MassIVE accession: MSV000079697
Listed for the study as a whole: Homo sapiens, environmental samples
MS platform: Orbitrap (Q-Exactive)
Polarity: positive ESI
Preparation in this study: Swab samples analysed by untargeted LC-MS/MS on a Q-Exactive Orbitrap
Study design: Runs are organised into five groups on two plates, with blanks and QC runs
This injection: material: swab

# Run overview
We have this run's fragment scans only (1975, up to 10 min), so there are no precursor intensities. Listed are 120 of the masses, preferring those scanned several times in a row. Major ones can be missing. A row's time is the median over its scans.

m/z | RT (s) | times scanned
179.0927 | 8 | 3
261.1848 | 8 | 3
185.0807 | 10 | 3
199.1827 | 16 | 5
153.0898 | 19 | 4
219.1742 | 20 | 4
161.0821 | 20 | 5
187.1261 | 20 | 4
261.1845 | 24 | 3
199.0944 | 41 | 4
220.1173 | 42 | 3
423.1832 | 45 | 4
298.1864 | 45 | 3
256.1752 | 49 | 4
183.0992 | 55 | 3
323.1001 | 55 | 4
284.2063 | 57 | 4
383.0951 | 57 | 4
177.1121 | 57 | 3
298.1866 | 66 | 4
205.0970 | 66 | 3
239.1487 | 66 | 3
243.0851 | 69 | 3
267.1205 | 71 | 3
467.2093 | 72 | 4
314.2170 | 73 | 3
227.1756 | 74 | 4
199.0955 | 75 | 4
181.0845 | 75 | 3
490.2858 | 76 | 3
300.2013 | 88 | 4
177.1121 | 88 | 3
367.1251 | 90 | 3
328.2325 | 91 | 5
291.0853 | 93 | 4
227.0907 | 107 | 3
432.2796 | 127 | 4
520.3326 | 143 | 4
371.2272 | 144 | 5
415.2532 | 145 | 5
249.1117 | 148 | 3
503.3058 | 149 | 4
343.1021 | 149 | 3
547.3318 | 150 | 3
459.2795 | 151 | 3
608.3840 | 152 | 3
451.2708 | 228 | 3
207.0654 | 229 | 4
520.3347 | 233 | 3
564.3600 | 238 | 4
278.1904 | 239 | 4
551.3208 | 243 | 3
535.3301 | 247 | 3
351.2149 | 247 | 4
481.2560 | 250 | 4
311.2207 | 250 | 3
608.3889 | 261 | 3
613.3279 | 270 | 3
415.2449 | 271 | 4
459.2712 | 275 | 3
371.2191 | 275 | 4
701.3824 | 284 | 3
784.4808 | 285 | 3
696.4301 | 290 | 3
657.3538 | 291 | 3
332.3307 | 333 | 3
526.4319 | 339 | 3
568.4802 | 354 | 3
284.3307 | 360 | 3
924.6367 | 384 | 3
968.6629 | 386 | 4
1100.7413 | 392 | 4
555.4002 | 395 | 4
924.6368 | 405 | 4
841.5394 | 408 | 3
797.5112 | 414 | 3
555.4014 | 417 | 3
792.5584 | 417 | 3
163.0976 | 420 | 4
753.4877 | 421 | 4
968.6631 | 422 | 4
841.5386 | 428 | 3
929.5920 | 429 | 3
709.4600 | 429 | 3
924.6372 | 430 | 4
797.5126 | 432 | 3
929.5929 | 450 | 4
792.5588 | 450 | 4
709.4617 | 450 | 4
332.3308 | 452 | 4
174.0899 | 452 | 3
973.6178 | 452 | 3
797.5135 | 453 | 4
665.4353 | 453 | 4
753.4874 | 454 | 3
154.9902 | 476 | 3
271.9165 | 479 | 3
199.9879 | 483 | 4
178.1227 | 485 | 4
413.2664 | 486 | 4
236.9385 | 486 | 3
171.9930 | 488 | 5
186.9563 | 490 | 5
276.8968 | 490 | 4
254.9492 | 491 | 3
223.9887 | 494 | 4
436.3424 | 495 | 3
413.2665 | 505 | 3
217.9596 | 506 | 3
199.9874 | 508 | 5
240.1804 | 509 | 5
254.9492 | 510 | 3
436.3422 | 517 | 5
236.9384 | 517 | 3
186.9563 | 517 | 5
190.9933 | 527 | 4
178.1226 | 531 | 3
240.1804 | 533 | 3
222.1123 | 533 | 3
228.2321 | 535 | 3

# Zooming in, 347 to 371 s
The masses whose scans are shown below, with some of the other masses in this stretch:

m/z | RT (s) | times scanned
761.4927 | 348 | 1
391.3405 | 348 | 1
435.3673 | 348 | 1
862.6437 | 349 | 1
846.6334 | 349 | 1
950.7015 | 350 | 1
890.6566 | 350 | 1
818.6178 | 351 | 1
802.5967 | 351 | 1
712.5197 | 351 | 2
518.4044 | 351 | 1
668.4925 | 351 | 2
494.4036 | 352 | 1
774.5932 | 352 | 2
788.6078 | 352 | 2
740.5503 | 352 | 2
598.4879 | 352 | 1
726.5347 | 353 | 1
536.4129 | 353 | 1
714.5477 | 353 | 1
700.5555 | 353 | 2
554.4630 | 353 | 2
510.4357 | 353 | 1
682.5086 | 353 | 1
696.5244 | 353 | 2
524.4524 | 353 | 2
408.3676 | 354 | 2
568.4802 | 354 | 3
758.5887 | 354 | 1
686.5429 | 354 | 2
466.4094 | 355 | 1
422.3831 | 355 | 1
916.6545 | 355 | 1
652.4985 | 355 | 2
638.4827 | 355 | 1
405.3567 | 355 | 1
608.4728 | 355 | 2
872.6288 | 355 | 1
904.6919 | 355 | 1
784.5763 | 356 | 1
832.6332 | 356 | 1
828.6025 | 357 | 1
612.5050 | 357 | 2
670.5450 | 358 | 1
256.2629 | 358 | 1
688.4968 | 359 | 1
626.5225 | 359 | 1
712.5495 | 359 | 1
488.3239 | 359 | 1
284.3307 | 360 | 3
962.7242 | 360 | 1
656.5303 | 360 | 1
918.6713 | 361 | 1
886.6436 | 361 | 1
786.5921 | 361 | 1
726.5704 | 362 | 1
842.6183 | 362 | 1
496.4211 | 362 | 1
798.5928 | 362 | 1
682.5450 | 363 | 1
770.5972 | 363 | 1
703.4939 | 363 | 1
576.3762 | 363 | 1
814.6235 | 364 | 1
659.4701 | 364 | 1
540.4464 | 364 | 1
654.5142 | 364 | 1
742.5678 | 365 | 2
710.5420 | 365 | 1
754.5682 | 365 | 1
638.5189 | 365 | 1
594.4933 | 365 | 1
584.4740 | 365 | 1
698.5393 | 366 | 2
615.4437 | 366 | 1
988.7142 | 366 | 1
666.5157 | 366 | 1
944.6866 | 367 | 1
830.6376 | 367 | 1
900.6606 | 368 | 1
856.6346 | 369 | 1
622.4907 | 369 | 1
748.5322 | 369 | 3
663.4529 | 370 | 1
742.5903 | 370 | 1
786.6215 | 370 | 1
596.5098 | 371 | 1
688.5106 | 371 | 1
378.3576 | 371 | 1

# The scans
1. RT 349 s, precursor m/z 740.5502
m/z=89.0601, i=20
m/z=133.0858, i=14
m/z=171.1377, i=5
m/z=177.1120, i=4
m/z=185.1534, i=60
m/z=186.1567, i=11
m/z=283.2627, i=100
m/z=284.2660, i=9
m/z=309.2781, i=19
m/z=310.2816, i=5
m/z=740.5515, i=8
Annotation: Ion formula probably C38H78NO12+. This ion alone may not settle the call.
Peaks:
  740.5515 C38H78NO12+ (precursor)
  309.2781 C20H37O2+
  283.2627 C18H35O2+
  185.1534 C11H21O2+
  171.1377 C10H19O2+
  89.0601 C4H9O2+

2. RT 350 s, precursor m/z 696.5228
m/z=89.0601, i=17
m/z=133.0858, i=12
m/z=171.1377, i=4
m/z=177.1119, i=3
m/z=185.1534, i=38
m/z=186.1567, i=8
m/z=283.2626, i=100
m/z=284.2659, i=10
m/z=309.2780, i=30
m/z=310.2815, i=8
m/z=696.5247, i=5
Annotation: Ion formula probably C36H74NO11+.
Possible structures for C36H70O11 [M+NH4]+ (probability):
  CCCCCCCCC=CCCCCCCCC(=O)OCCOCCOCCOCCOCCOCCOCCOCCOCCO 0.51
  none of these 0.49
Peaks:
  696.5247 C36H74NO11+ (precursor)
  309.2780 C20H37O2+
  283.2626 C18H35O2+
  185.1534 C11H21O2+
  89.0601 C4H9O2+

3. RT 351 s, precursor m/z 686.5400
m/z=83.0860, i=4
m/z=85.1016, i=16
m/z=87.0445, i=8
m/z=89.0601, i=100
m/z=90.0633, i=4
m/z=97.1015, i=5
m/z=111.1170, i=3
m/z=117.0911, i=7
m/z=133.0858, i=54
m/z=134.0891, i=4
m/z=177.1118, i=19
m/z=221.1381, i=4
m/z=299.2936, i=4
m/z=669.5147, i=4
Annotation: [M+NH4]+ of C35H72O11; a weak lead is CCCCCCCCCCCCCCCOCCOCCOCCOCCOCCOCCOCCOCCOCCOCCO or something close to it. Class: Organooxygen compounds.
Possible structures for C35H72O11 [M+NH4]+ (probability):
  CCCCCCCCCCCCCCCOCCOCCOCCOCCOCCOCCOCCOCCOCCOCCO 0.40
  none of these 0.60
Peaks:
  299.2936 C19H39O2+
  221.1381 C10H21O5+
  117.0911 C6H13O2+
  97.1015 C7H13+
  89.0601 C4H9O2+
  87.0445 C4H7O2+
  85.1016 C6H13+
  83.0860 C6H11+

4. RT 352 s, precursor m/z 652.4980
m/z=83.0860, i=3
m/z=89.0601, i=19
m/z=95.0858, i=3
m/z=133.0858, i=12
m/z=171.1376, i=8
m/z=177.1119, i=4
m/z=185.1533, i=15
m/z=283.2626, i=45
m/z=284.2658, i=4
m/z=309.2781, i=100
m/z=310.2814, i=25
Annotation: [M+NH4]+ of C34H66O10; a weak lead is CCCCCCCCC=CCCCCCCCC(=O)OCCOCCOCCOCCOCCOCCOCCOCCO or something close to it. Class: Fatty Acyls.
Peaks:
  309.2781 C20H37O2+
  283.2626 C18H35O2+
  185.1533 C11H21O2+
  171.1376 C10H19O2+

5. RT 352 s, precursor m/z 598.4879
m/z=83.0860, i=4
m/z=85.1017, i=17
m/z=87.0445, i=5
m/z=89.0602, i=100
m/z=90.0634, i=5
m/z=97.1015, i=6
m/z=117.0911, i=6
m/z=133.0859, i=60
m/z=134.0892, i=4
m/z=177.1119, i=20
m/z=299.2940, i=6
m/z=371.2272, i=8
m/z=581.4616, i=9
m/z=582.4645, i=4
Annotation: [M+NH4]+ of C31H64O9; a weak lead is CCCCCCCCCCCCCCCOCCOCCOCCOCCOCCOCCOCCOCCO or something close to it. Class: Organooxygen compounds.
Peaks:
  581.4616 C31H65O9+ (NH3 lost)
  371.2272 C16H35O9+
  299.2940 C19H39O2+
  117.0911 C6H13O2+
  97.1015 C7H13+
  87.0445 C4H7O2+
  85.1017 C6H13+
  83.0860 C6H11+

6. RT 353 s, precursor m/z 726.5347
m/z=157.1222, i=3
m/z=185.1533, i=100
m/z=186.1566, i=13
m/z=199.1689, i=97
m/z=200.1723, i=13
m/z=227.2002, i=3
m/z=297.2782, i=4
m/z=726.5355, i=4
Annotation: [M+NH4]+ of C37H72O12; a weak lead is CCCCCCCCCC(=O)OCCOCCOCCOCCOCCOCCOCCOCCOCCOC(=O)CCCCCCCC or something close to it.
Peaks:
  726.5355 C37H76NO12+ (precursor)
  297.2782 C19H37O2+
  199.1689 C12H23O2+
  185.1533 C11H21O2+

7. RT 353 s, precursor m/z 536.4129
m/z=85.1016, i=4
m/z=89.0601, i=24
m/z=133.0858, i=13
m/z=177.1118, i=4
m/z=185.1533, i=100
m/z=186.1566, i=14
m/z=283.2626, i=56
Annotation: Fragments with one fitting formula: 89.0601 C4H9O2+. Often a marker: 89.0601 (polyethylene glycol unit); isomers are possible. Formula candidates: C28H58NO8+, score 0.24.

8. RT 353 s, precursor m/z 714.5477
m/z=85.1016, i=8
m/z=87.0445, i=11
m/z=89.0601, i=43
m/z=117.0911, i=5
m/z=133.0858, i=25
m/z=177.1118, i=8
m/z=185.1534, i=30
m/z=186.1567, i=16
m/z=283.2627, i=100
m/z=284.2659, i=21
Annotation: Fragments with one fitting formula: 117.0911 C6H13O2+, 89.0601 C4H9O2+, 87.0445 C4H7O2+, 85.1016 C6H13+. Often a marker: 89.0601 (polyethylene glycol unit); isomers are possible. Formula candidates: C40H76NO9+, score 0.21.

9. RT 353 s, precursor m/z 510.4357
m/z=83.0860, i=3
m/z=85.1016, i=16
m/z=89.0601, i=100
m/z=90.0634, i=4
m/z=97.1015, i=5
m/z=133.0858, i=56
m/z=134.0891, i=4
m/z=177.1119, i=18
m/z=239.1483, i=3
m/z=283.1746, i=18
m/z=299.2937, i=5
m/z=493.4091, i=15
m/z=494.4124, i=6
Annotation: [M+NH4]+ of C27H56O7; a weak lead is CCCCCCCCCCCCCCCOCCOCCOCCOCCOCCOCCO or something close to it. Class: Organooxygen compounds.
Peaks:
  493.4091 C27H57O7+ (NH3 lost)
  283.1746 C12H27O7+
  97.1015 C7H13+
  85.1016 C6H13+

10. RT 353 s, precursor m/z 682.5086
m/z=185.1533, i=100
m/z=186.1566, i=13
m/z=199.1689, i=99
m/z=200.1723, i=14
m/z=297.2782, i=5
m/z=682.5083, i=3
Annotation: Ion formula probably C35H72NO11+.
Peaks:
  682.5083 C35H72NO11+ (precursor)
  297.2782 C19H37O2+
  199.1689 C12H23O2+
  185.1533 C11H21O2+

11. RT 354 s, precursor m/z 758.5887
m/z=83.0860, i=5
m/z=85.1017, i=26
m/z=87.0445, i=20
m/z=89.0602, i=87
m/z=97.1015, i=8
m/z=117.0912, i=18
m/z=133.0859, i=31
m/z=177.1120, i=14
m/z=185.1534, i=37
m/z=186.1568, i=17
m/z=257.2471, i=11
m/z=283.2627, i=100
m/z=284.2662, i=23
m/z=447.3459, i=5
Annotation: Fragments with one fitting formula: 117.0912 C6H13O2+, 97.1015 C7H13+, 89.0602 C4H9O2+, 87.0445 C4H7O2+, 85.1017 C6H13+. Often a marker: 89.0602 (polyethylene glycol unit); isomers are possible.

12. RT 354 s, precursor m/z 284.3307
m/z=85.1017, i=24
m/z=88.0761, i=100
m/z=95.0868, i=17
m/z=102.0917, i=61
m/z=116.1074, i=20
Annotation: Fragments with one fitting formula: 85.1017 C6H13+.

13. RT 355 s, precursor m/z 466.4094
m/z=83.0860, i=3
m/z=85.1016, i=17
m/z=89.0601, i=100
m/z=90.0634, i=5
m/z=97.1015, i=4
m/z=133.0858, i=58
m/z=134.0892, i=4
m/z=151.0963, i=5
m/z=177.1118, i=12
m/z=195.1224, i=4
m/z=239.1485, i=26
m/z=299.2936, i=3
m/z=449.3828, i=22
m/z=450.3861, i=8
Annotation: [M+NH4]+ of C25H52O6; a weak lead is CCCCCCCCCCCCCCCOCCOCCOCCOCCOCCO or something close to it.
Peaks:
  449.3828 C25H53O6+ (NH3 lost)
  239.1485 C10H23O6+
  151.0963 C6H15O4+
  97.1015 C7H13+
  85.1016 C6H13+

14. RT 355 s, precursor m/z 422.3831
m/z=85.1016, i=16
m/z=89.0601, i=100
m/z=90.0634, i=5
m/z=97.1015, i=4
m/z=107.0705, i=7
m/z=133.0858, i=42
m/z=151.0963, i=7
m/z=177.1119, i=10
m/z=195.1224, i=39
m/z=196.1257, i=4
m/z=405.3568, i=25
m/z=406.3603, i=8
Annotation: [M+NH4]+ of C23H48O5; a weak lead is 2-[2-[2-(2-pentadecoxyethoxy)ethoxy]ethoxy]ethanol, CCCCCCCCCCCCCCCOCCOCCOCCOCCO or something close to it. Class: Organooxygen compounds.
Peaks:
  405.3568 C23H49O5+ (NH3 lost)
  195.1224 C8H19O5+
  151.0963 C6H15O4+
  107.0705 C4H11O3+
  85.1016 C6H13+

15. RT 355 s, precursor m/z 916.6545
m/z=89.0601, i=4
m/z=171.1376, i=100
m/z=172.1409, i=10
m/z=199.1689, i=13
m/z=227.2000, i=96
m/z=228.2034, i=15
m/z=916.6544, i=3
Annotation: Ion C46H94NO16+, likely [M+NH4]+ of C46H90O16; structure open.
Possible structures for C46H90O16 [M+NH4]+ (probability):
  CCCCCCCCCCCC(=O)OCCOCCOCCOCCOCCOCCOCCOCCOCCOCCOCCOCCOCCOC(=O)CCCCCCC (in silico) 0.22
  none of these 0.78
Peaks:
  916.6544 C46H94NO16+ (precursor)
  227.2000 C14H27O2+
  199.1689 C12H23O2+
  171.1376 C10H19O2+
  89.0601 C4H9O2+

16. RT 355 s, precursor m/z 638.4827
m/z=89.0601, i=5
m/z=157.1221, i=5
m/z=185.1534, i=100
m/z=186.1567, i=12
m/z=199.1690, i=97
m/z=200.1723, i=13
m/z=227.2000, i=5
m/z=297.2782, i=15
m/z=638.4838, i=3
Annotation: [M+NH4]+ of C33H64O10; a weak lead is CCCCCCCCCC(=O)OCCOCCOCCOCCOCCOCCOCCOC(=O)CCCCCCCC or something close to it. Class: Fatty Acyls.
Possible structures for C33H64O10 [M+NH4]+ (probability):
  CCCCCCCCCC(=O)OCCOCCOCCOCCOCCOCCOCCOC(=O)CCCCCCCC 0.11
  none of these 0.89
Peaks:
  638.4838 C33H68NO10+ (precursor)
  297.2782 C19H37O2+
  227.2000 C14H27O2+
  199.1690 C12H23O2+
  185.1534 C11H21O2+
  157.1221 C9H17O2+
  89.0601 C4H9O2+

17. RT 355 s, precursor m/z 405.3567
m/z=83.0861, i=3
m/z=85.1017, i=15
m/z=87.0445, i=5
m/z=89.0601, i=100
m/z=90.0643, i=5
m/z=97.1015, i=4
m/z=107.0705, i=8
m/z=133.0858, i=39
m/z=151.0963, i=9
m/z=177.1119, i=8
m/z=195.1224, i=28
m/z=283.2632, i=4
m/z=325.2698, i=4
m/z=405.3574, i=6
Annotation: Appears at about the same time as scan 14, and together they fit one molecule, C23H48O5, as [M+NH4]+ there and [M+H]+ here. [M+H]+ of C23H48O5; a weak lead is 2-[2-[2-(2-pentadecoxyethoxy)ethoxy]ethoxy]ethanol, CCCCCCCCCCCCCCCOCCOCCOCCOCCO or something close to it. Class: Organooxygen compounds.
Peaks:
  405.3574 C23H49O5+ (precursor)
  195.1224 C8H19O5+
  151.0963 C6H15O4+
  107.0705 C4H11O3+
  87.0445 C4H7O2+
  85.1017 C6H13+

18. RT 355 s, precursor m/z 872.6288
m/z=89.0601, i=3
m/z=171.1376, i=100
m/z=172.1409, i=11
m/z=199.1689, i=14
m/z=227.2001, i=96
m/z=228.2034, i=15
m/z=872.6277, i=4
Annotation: [M+NH4]+ of C44H86O15; probably CCCCCCCCCCCC(=O)OCCOCCOCCOCCOCCOCCOCCOCCOCCOCCOCCOCCOC(=O)CCCCCCC or a near isomer.
Peaks:
  872.6277 C44H90NO15+ (precursor)
  227.2001 C14H27O2+
  199.1689 C12H23O2+
  171.1376 C10H19O2+

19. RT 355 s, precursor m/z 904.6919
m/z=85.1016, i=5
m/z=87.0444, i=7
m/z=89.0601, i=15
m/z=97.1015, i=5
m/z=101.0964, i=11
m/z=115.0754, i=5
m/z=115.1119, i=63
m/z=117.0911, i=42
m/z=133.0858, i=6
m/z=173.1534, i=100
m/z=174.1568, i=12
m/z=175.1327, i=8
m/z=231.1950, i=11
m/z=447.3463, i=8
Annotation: Ion formula probably C46H98NO15+.
Possible structures for C46H94O15 [M+NH4]+ (probability):
  CCCCOCC(C)OCC(C)OCC(C)OCC(C)OCC(C)OCC(C)OCC(C)OCC(C)OCC(C)OCC(C)OCC(C)OCC(C)OCC(C)OCC(C)O 0.43
  CCCCOC(C)COC(C)COC(C)COC(C)COC(C)COC(C)COC(C)COC(C)COC(C)COC(C)COC(C)COC(C)COC(C)COC(C)CO 0.09
  none of these 0.48
Peaks:
  447.3463 C28H47O4+
  231.1950 C13H27O3+
  175.1327 C9H19O3+
  173.1534 C10H21O2+
  117.0911 C6H13O2+
  115.1119 C7H15O+
  115.0754 C6H11O2+
  101.0964 C6H13O+
  97.1015 C7H13+
  89.0601 C4H9O2+
  87.0444 C4H7O2+
  85.1016 C6H13+

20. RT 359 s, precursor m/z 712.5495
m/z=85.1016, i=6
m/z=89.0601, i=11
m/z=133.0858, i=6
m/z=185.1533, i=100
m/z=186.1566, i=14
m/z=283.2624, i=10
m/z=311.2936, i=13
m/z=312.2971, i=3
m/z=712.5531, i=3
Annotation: Formula candidates: C44H74NO6+, score 0.63. The first would be C44H70O6 as [M+NH4]+. Assuming C44H74NO6+: fragment formulas: 311.2936 C20H39O2+, 283.2624 C18H35O2+, 185.1533 C11H21O2+, 85.1016 C6H13+.

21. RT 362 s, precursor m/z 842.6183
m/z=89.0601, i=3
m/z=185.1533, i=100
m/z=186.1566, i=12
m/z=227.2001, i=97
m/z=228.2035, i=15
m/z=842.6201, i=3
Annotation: Ion formula probably C43H88NO14+.
Possible structures for C43H84O14 [M+NH4]+ (probability):
  CCCCCCCCCCCC(=O)OCCOCCOCCOCCOCCOCCOCCOCCOCCOCCOCCOC(=O)CCCCCCCC 0.12
  none of these 0.88
Peaks:
  842.6201 C43H88NO14+ (precursor)
  227.2001 C14H27O2+
  185.1533 C11H21O2+

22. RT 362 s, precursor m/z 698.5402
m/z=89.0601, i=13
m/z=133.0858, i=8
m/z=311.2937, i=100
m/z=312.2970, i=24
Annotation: [M+NH4]+ of C36H72O11; probably CCCCCCCCCCCCCCCCCC(=O)OCCOCCOCCOCCOCCOCCOCCOCCOCCO or a near isomer. Class: Fatty Acyls.
Peaks:
  311.2937 C20H39O2+
  89.0601 C4H9O2+

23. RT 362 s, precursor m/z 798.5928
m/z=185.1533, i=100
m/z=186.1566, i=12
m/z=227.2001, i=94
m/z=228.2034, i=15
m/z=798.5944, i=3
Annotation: Ion formula probably C41H84NO13+. Class: Glycerolipids.
Possible structures for C41H80O13 [M+NH4]+ (probability):
  CCCCCCCCCCCC(=O)OCCOCCOCCOCCOCCOCCOCCOCCOCCOCCOC(=O)CCCCCCCC 0.14
  none of these 0.86
Peaks:
  798.5944 C41H84NO13+ (precursor)
  227.2001 C14H27O2+
  185.1533 C11H21O2+

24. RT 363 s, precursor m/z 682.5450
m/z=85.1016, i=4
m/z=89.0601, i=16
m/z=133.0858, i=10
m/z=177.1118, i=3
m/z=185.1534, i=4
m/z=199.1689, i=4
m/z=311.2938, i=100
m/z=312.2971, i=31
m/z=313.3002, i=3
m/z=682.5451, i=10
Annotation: [M+NH4]+ of C36H72O10; a weak lead is CCCCCCCCCCCCCCCCCC(=O)OCCOCCOCCOCCOCCOCCOCCOCCOCC or something close to it. Class: Fatty Acyls.
Peaks:
  682.5451 C36H76NO10+ (precursor)
  311.2938 C20H39O2+
  185.1534 C11H21O2+
  85.1016 C6H13+

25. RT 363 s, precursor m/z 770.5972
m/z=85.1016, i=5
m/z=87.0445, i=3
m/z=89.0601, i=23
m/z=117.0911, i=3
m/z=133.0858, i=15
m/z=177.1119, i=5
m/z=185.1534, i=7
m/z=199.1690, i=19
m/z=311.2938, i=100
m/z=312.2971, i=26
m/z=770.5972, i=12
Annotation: [M+NH4]+ of C40H80O12; a weak lead is CCCCCCCCCCCCCCCCCC(=O)OCCOCCOCCOCCOCCOCCOCCOCCOCCOCCOCC or something close to it.
Peaks:
  770.5972 C40H84NO12+ (precursor)
  311.2938 C20H39O2+
  199.1690 C12H23O2+
  185.1534 C11H21O2+
  89.0601 C4H9O2+
  85.1016 C6H13+

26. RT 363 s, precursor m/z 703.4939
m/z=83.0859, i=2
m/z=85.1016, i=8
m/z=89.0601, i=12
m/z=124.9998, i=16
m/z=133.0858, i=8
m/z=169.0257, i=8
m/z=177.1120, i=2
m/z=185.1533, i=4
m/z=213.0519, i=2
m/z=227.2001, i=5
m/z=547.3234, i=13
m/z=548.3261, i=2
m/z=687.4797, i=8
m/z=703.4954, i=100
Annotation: Elutes with scan 22, and the two masses fit one molecule, C36H72O11, as [M+NH4]+ there and [M+Na]+ here. [M+Na]+ of C36H72O11; a weak lead is CCCCCCCCCCCCCCCCCC(=O)OCCOCCOCCOCCOCCOCCOCCOCCOCCO or something close to it. Class: Fatty Acyls. This ion alone may not settle the call.
Peaks:
  703.4954 C36H72NaO11+ (precursor)
  227.2001 C14H27O2+
  185.1533 C11H21O2+
  89.0601 C4H9O2+
  85.1016 C6H13+
  83.0859 C6H11+

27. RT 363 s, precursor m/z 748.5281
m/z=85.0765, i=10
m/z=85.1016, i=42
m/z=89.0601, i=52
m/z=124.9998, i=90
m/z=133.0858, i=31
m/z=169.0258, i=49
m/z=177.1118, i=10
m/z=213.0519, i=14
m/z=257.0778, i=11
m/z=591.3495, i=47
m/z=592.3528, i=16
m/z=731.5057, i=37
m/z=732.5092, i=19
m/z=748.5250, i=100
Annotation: Precursor loses NH3 to 731.5057. Fragments with one fitting formula: 89.0601 C4H9O2+, 85.1016 C6H13+, 85.0765 C4H9N2+. Often a marker: 89.0601 (polyethylene glycol unit); isomers are possible.

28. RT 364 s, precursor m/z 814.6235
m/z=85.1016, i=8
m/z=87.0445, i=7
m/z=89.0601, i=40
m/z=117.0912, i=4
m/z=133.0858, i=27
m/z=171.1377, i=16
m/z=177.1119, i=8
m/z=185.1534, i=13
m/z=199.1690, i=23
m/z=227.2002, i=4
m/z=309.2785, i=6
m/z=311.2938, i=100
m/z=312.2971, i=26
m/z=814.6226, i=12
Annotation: Ion formula probably C42H88NO13+. This ion alone may not settle the call.
Peaks:
  814.6226 C42H88NO13+ (precursor)
  311.2938 C20H39O2+
  309.2785 C20H37O2+
  227.2002 C14H27O2+
  199.1690 C12H23O2+
  185.1534 C11H21O2+
  171.1377 C10H19O2+
  117.0912 C6H13O2+
  89.0601 C4H9O2+
  87.0445 C4H7O2+
  85.1016 C6H13+

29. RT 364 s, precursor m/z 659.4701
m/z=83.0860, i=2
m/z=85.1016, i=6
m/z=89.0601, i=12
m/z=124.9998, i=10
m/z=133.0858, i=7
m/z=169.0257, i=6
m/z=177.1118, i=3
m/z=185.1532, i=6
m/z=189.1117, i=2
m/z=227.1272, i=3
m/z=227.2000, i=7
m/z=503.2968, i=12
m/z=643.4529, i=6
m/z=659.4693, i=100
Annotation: Fragments with one fitting formula: 89.0601 C4H9O2+, 85.1016 C6H13+, 83.0860 C6H11+. Often a marker: 89.0601 (polyethylene glycol unit); isomers are possible.

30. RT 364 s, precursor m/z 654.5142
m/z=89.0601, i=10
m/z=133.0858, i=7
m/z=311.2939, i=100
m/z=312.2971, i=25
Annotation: [M+NH4]+ of C34H68O10; probably CCCCCCCCCCCCCCCCCC(=O)OCCOCCOCCOCCOCCOCCOCCOCCO or a near isomer. Class: Fatty Acyls.
Peaks:
  311.2939 C20H39O2+

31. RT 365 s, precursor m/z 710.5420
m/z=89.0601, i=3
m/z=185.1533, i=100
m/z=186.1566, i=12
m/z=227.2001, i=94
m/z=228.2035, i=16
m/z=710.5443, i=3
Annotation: Ion formula probably C37H76NO11+.
Peaks:
  710.5443 C37H76NO11+ (precursor)
  227.2001 C14H27O2+
  185.1533 C11H21O2+

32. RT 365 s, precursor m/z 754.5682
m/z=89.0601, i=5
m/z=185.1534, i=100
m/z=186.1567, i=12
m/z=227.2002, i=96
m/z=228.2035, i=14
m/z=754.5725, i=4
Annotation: Formula candidates: C39H80NO12+, score 0.43.

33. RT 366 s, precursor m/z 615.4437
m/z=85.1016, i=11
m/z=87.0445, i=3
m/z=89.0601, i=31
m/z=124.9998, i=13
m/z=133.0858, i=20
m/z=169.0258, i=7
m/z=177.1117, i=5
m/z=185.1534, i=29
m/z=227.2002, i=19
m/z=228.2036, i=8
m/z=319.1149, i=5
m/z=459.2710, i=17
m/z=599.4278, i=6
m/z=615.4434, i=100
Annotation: [M+Na]+ of C32H64O9; a weak lead is CCCCCCCCCCCCCCCCCC(=O)OCCOCCOCCOCCOCCOCCOCCO or something close to it. This ion alone may not settle the call.
Peaks:
  615.4434 C32H64NaO9+ (precursor)
  227.2002 C14H27O2+
  185.1534 C11H21O2+
  87.0445 C4H7O2+
  85.1016 C6H13+

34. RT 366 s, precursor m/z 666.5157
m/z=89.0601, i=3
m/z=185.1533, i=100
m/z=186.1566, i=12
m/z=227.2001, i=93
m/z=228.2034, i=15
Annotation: [M+NH4]+ of C35H68O10; a weak lead is CCCCCCCCCCCC(=O)OCCOCCOCCOCCOCCOCCOCCOC(=O)CCCCCCCC or something close to it. Class: Fatty Acyls.
Possible structures for C35H68O10 [M+NH4]+ (probability):
  CCCCCCCCCCCC(=O)OCCOCCOCCOCCOCCOCCOCCOC(=O)CCCCCCCC 0.37
  none of these 0.63
Peaks:
  227.2001 C14H27O2+
  185.1533 C11H21O2+

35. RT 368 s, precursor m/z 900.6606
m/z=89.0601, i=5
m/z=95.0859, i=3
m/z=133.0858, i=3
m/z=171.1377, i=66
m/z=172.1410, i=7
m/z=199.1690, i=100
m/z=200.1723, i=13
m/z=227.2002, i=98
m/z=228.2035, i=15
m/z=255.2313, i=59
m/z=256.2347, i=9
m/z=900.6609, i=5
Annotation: Ion C46H94NO15+, likely [M+NH4]+ of C46H90O15; structure open. Class: Glycerolipids.
Possible structures for C46H90O15 [M+NH4]+ (probability):
  CCCCCCCCCCCC(=O)OCCOCCOCCOCCOCCOCCOCCOCCOCCOCCOCCOCCOC(=O)CCCCCCCCC 0.48
  CCCCCCCCCCCCCC(=O)OCCOCCOCCOCCOCCOCCOCCOCCOCCOCCOCCOCCOC(=O)CCCCCCC (in silico) 0.08
  none of these 0.44
Peaks:
  900.6609 C46H94NO15+ (precursor)
  255.2313 C16H31O2+
  227.2002 C14H27O2+
  199.1690 C12H23O2+
  171.1377 C10H19O2+
  89.0601 C4H9O2+

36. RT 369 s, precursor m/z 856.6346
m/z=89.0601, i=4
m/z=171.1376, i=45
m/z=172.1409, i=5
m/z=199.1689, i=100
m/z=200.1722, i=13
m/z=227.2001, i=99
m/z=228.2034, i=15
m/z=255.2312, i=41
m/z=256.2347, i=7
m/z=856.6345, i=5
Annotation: Ion C44H90NO14+, likely [M+NH4]+ of C44H86O14; structure open.
Possible structures for C44H86O14 [M+NH4]+ (probability):
  CCCCCCCCCCCC(=O)OCCOCCOCCOCCOCCOCCOCCOCCOCCOCCOCCOC(=O)CCCCCCCCC 0.25
  CCCCCCCCCCCCCC(=O)OCCOCCOCCOCCOCCOCCOCCOCCOCCOCCOCCOC(=O)CCCCCCC (in silico) 0.16
  none of these 0.59
Peaks:
  856.6345 C44H90NO14+ (precursor)
  255.2312 C16H31O2+
  227.2001 C14H27O2+
  199.1689 C12H23O2+
  171.1376 C10H19O2+
  89.0601 C4H9O2+

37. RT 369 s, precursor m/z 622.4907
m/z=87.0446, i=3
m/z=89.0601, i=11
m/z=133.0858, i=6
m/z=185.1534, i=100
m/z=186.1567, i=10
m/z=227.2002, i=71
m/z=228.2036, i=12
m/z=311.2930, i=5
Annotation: [M+NH4]+ of C33H64O9; a weak lead is CCCCCCCCCCCC(=O)OCCOCCOCCOCCOCCOCCOC(=O)CCCCCCCC or something close to it.
Possible structures for C33H64O9 [M+NH4]+ (probability):
  CCCCCCCCCCCC(=O)OCCOCCOCCOCCOCCOCCOC(=O)CCCCCCCC 0.36
  none of these 0.64
Peaks:
  227.2002 C14H27O2+
  185.1534 C11H21O2+

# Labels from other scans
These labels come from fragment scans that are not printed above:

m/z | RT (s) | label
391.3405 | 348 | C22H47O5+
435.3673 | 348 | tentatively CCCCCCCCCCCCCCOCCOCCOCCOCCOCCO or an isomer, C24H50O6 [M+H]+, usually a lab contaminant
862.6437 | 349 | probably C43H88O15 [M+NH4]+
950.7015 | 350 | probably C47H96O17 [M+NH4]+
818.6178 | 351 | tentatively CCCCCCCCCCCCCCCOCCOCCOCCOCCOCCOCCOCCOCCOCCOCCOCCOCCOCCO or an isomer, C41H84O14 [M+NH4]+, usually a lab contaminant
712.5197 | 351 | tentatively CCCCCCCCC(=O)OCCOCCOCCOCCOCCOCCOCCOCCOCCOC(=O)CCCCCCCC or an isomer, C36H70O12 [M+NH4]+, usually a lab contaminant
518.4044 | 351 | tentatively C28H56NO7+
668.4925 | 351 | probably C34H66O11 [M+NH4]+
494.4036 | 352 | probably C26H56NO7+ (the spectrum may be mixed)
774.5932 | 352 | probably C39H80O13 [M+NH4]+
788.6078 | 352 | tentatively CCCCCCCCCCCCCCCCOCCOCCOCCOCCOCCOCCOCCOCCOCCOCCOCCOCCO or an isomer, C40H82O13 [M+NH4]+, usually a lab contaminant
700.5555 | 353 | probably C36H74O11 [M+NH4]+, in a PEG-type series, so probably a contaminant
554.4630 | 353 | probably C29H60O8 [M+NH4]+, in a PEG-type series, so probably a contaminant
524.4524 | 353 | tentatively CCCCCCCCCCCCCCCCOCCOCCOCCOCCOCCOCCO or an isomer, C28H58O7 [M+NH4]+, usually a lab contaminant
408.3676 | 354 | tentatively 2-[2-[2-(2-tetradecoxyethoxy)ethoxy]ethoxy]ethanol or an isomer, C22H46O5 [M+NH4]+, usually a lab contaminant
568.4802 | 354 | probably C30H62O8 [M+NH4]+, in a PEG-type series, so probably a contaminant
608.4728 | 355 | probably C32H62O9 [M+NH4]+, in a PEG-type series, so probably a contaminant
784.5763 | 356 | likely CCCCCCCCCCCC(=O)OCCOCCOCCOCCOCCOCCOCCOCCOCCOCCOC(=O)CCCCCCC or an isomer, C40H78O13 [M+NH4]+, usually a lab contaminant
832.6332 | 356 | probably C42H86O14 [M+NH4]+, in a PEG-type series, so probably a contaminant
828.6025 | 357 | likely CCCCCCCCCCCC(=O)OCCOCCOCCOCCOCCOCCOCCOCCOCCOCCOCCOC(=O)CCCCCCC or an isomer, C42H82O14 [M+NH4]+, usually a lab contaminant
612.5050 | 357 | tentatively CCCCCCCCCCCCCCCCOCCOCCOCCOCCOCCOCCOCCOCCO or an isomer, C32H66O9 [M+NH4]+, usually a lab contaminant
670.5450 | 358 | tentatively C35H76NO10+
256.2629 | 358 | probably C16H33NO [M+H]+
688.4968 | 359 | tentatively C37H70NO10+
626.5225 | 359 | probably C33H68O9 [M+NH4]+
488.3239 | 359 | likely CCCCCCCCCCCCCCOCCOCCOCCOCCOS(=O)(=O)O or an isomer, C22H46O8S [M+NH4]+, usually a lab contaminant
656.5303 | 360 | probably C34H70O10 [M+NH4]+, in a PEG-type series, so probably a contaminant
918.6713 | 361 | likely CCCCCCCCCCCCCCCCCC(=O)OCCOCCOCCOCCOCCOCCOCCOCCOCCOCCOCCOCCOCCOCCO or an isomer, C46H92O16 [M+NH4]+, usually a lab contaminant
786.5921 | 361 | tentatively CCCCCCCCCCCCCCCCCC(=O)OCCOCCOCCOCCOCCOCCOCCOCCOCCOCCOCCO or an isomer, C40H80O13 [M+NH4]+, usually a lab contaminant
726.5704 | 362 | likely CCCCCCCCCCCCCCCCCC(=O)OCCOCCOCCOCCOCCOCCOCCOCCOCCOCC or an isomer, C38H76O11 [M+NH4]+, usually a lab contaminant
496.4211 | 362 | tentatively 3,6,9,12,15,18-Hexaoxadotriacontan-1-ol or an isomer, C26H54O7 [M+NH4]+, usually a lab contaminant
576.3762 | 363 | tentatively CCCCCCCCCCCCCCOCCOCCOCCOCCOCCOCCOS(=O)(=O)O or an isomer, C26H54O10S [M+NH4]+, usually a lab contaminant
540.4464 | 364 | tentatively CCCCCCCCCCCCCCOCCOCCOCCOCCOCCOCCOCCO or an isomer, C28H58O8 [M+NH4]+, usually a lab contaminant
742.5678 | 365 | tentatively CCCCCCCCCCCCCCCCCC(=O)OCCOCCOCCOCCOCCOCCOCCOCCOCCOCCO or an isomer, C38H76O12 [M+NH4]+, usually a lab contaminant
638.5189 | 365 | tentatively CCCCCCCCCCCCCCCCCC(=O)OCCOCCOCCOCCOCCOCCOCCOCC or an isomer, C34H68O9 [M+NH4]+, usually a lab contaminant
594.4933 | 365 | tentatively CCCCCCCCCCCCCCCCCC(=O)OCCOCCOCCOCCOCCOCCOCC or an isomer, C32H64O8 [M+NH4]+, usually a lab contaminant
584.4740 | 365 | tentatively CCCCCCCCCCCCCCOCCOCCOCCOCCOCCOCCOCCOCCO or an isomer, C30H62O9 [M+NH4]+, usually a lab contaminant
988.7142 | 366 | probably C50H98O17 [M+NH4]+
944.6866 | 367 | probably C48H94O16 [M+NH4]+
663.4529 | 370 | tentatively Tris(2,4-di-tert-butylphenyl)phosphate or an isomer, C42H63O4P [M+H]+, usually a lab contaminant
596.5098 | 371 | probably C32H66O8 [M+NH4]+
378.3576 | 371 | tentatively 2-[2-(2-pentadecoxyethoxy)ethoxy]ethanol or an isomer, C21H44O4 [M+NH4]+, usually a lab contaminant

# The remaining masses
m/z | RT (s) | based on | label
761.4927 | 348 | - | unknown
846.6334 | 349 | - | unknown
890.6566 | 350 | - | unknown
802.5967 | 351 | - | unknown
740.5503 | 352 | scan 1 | tentatively C38H78NO12+, in a PEG-type series, so probably a contaminant
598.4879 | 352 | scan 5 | tentatively CCCCCCCCCCCCCCCOCCOCCOCCOCCOCCOCCOCCOCCO or an isomer, C31H64O9 [M+NH4]+, usually a lab contaminant
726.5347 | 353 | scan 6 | tentatively CCCCCCCCCC(=O)OCCOCCOCCOCCOCCOCCOCCOCCOCCOC(=O)CCCCCCCC or an isomer, C37H72O12 [M+NH4]+, usually a lab contaminant
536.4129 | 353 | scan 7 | unknown
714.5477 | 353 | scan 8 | unknown
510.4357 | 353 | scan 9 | tentatively CCCCCCCCCCCCCCCOCCOCCOCCOCCOCCOCCO or an isomer, C27H56O7 [M+NH4]+, usually a lab contaminant
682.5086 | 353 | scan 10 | tentatively C35H72NO11+
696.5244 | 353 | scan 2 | tentatively C36H74NO11+, in a PEG-type series, so probably a contaminant
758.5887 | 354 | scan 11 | unknown
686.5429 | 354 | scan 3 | tentatively CCCCCCCCCCCCCCCOCCOCCOCCOCCOCCOCCOCCOCCOCCOCCO or an isomer, C35H72O11 [M+NH4]+, usually a lab contaminant
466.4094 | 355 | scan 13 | tentatively CCCCCCCCCCCCCCCOCCOCCOCCOCCOCCO or an isomer, C25H52O6 [M+NH4]+, usually a lab contaminant
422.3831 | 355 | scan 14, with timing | probably [M+NH4]+ of the molecule that gives 405.3567 (C23H48O5), usually a lab contaminant
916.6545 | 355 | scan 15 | probably C46H90O16 [M+NH4]+, in a PEG-type series, so probably a contaminant
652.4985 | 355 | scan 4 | tentatively CCCCCCCCC=CCCCCCCCC(=O)OCCOCCOCCOCCOCCOCCOCCOCCO or an isomer, C34H66O10 [M+NH4]+, usually a lab contaminant
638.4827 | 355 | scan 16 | tentatively CCCCCCCCCC(=O)OCCOCCOCCOCCOCCOCCOCCOC(=O)CCCCCCCC or an isomer, C33H64O10 [M+NH4]+, usually a lab contaminant
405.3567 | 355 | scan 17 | tentatively 2-[2-[2-(2-pentadecoxyethoxy)ethoxy]ethoxy]ethanol or an isomer, C23H48O5 [M+H]+, usually a lab contaminant
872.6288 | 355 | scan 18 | likely CCCCCCCCCCCC(=O)OCCOCCOCCOCCOCCOCCOCCOCCOCCOCCOCCOCCOC(=O)CCCCCCC or an isomer, C44H86O15 [M+NH4]+, usually a lab contaminant
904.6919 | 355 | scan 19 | tentatively C46H98NO15+
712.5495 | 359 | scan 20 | unknown
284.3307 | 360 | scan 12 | unknown
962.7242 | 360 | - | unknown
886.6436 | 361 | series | likely a PEG-type polymer or detergent, one of a series 44.026 Da apart in neutral mass
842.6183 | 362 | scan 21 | tentatively C43H88NO14+, in a PEG-type series, so probably a contaminant
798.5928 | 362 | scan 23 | tentatively C41H84NO13+, in a PEG-type series, so probably a contaminant
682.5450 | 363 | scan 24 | tentatively CCCCCCCCCCCCCCCCCC(=O)OCCOCCOCCOCCOCCOCCOCCOCCOCC or an isomer, C36H72O10 [M+NH4]+, usually a lab contaminant
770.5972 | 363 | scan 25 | tentatively CCCCCCCCCCCCCCCCCC(=O)OCCOCCOCCOCCOCCOCCOCCOCCOCCOCCOCC or an isomer, C40H80O12 [M+NH4]+, usually a lab contaminant
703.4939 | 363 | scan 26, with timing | probably [M+Na]+ of the molecule that gives 698.5393 (C36H72O11), usually a lab contaminant
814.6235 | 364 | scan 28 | tentatively C42H88NO13+
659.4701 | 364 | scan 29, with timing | probably [M+Na]+ of the molecule that gives 654.5142 (C34H68O10), usually a lab contaminant
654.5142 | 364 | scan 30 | likely CCCCCCCCCCCCCCCCCC(=O)OCCOCCOCCOCCOCCOCCOCCOCCO or an isomer, C34H68O10 [M+NH4]+, usually a lab contaminant
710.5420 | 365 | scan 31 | tentatively C37H76NO11+, in a PEG-type series, so probably a contaminant
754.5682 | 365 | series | likely a PEG-type polymer or detergent, one of a series 44.026 Da apart in neutral mass
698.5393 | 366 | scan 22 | likely CCCCCCCCCCCCCCCCCC(=O)OCCOCCOCCOCCOCCOCCOCCOCCOCCO or an isomer, C36H72O11 [M+NH4]+, usually a lab contaminant
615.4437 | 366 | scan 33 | tentatively CCCCCCCCCCCCCCCCCC(=O)OCCOCCOCCOCCOCCOCCOCCO or an isomer, C32H64O9 [M+Na]+, usually a lab contaminant
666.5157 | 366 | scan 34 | tentatively CCCCCCCCCCCC(=O)OCCOCCOCCOCCOCCOCCOCCOC(=O)CCCCCCCC or an isomer, C35H68O10 [M+NH4]+, usually a lab contaminant
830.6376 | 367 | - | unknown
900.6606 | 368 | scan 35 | probably C46H90O15 [M+NH4]+
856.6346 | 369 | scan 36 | probably C44H86O14 [M+NH4]+
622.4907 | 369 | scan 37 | tentatively CCCCCCCCCCCC(=O)OCCOCCOCCOCCOCCOCCOC(=O)CCCCCCCC or an isomer, C33H64O9 [M+NH4]+, usually a lab contaminant
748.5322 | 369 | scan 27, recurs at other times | unknown (perhaps background, or a peak's tail)
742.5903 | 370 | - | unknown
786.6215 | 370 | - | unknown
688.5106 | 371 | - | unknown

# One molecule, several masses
- At 355 s, 2 masses probably come from one molecule, tentatively 2-[2-[2-(2-pentadecoxyethoxy)ethoxy]ethoxy]ethanol or an isomer (C23H48O5), usually a lab contaminant: 405.3567 [M+H]+ and 422.3831 [M+NH4]+.
- At 364 s, 2 masses probably come from one molecule, likely CCCCCCCCCCCCCCCCCC(=O)OCCOCCOCCOCCOCCOCCOCCOCCO or an isomer (C34H68O10), usually a lab contaminant: 654.5142 [M+NH4]+ and 659.4701 [M+Na]+.
- At 366 s, 2 masses probably come from one molecule, likely CCCCCCCCCCCCCCCCCC(=O)OCCOCCOCCOCCOCCOCCOCCOCCOCCO or an isomer (C36H72O11), usually a lab contaminant: 698.5393 [M+NH4]+ and 703.4939 [M+Na]+.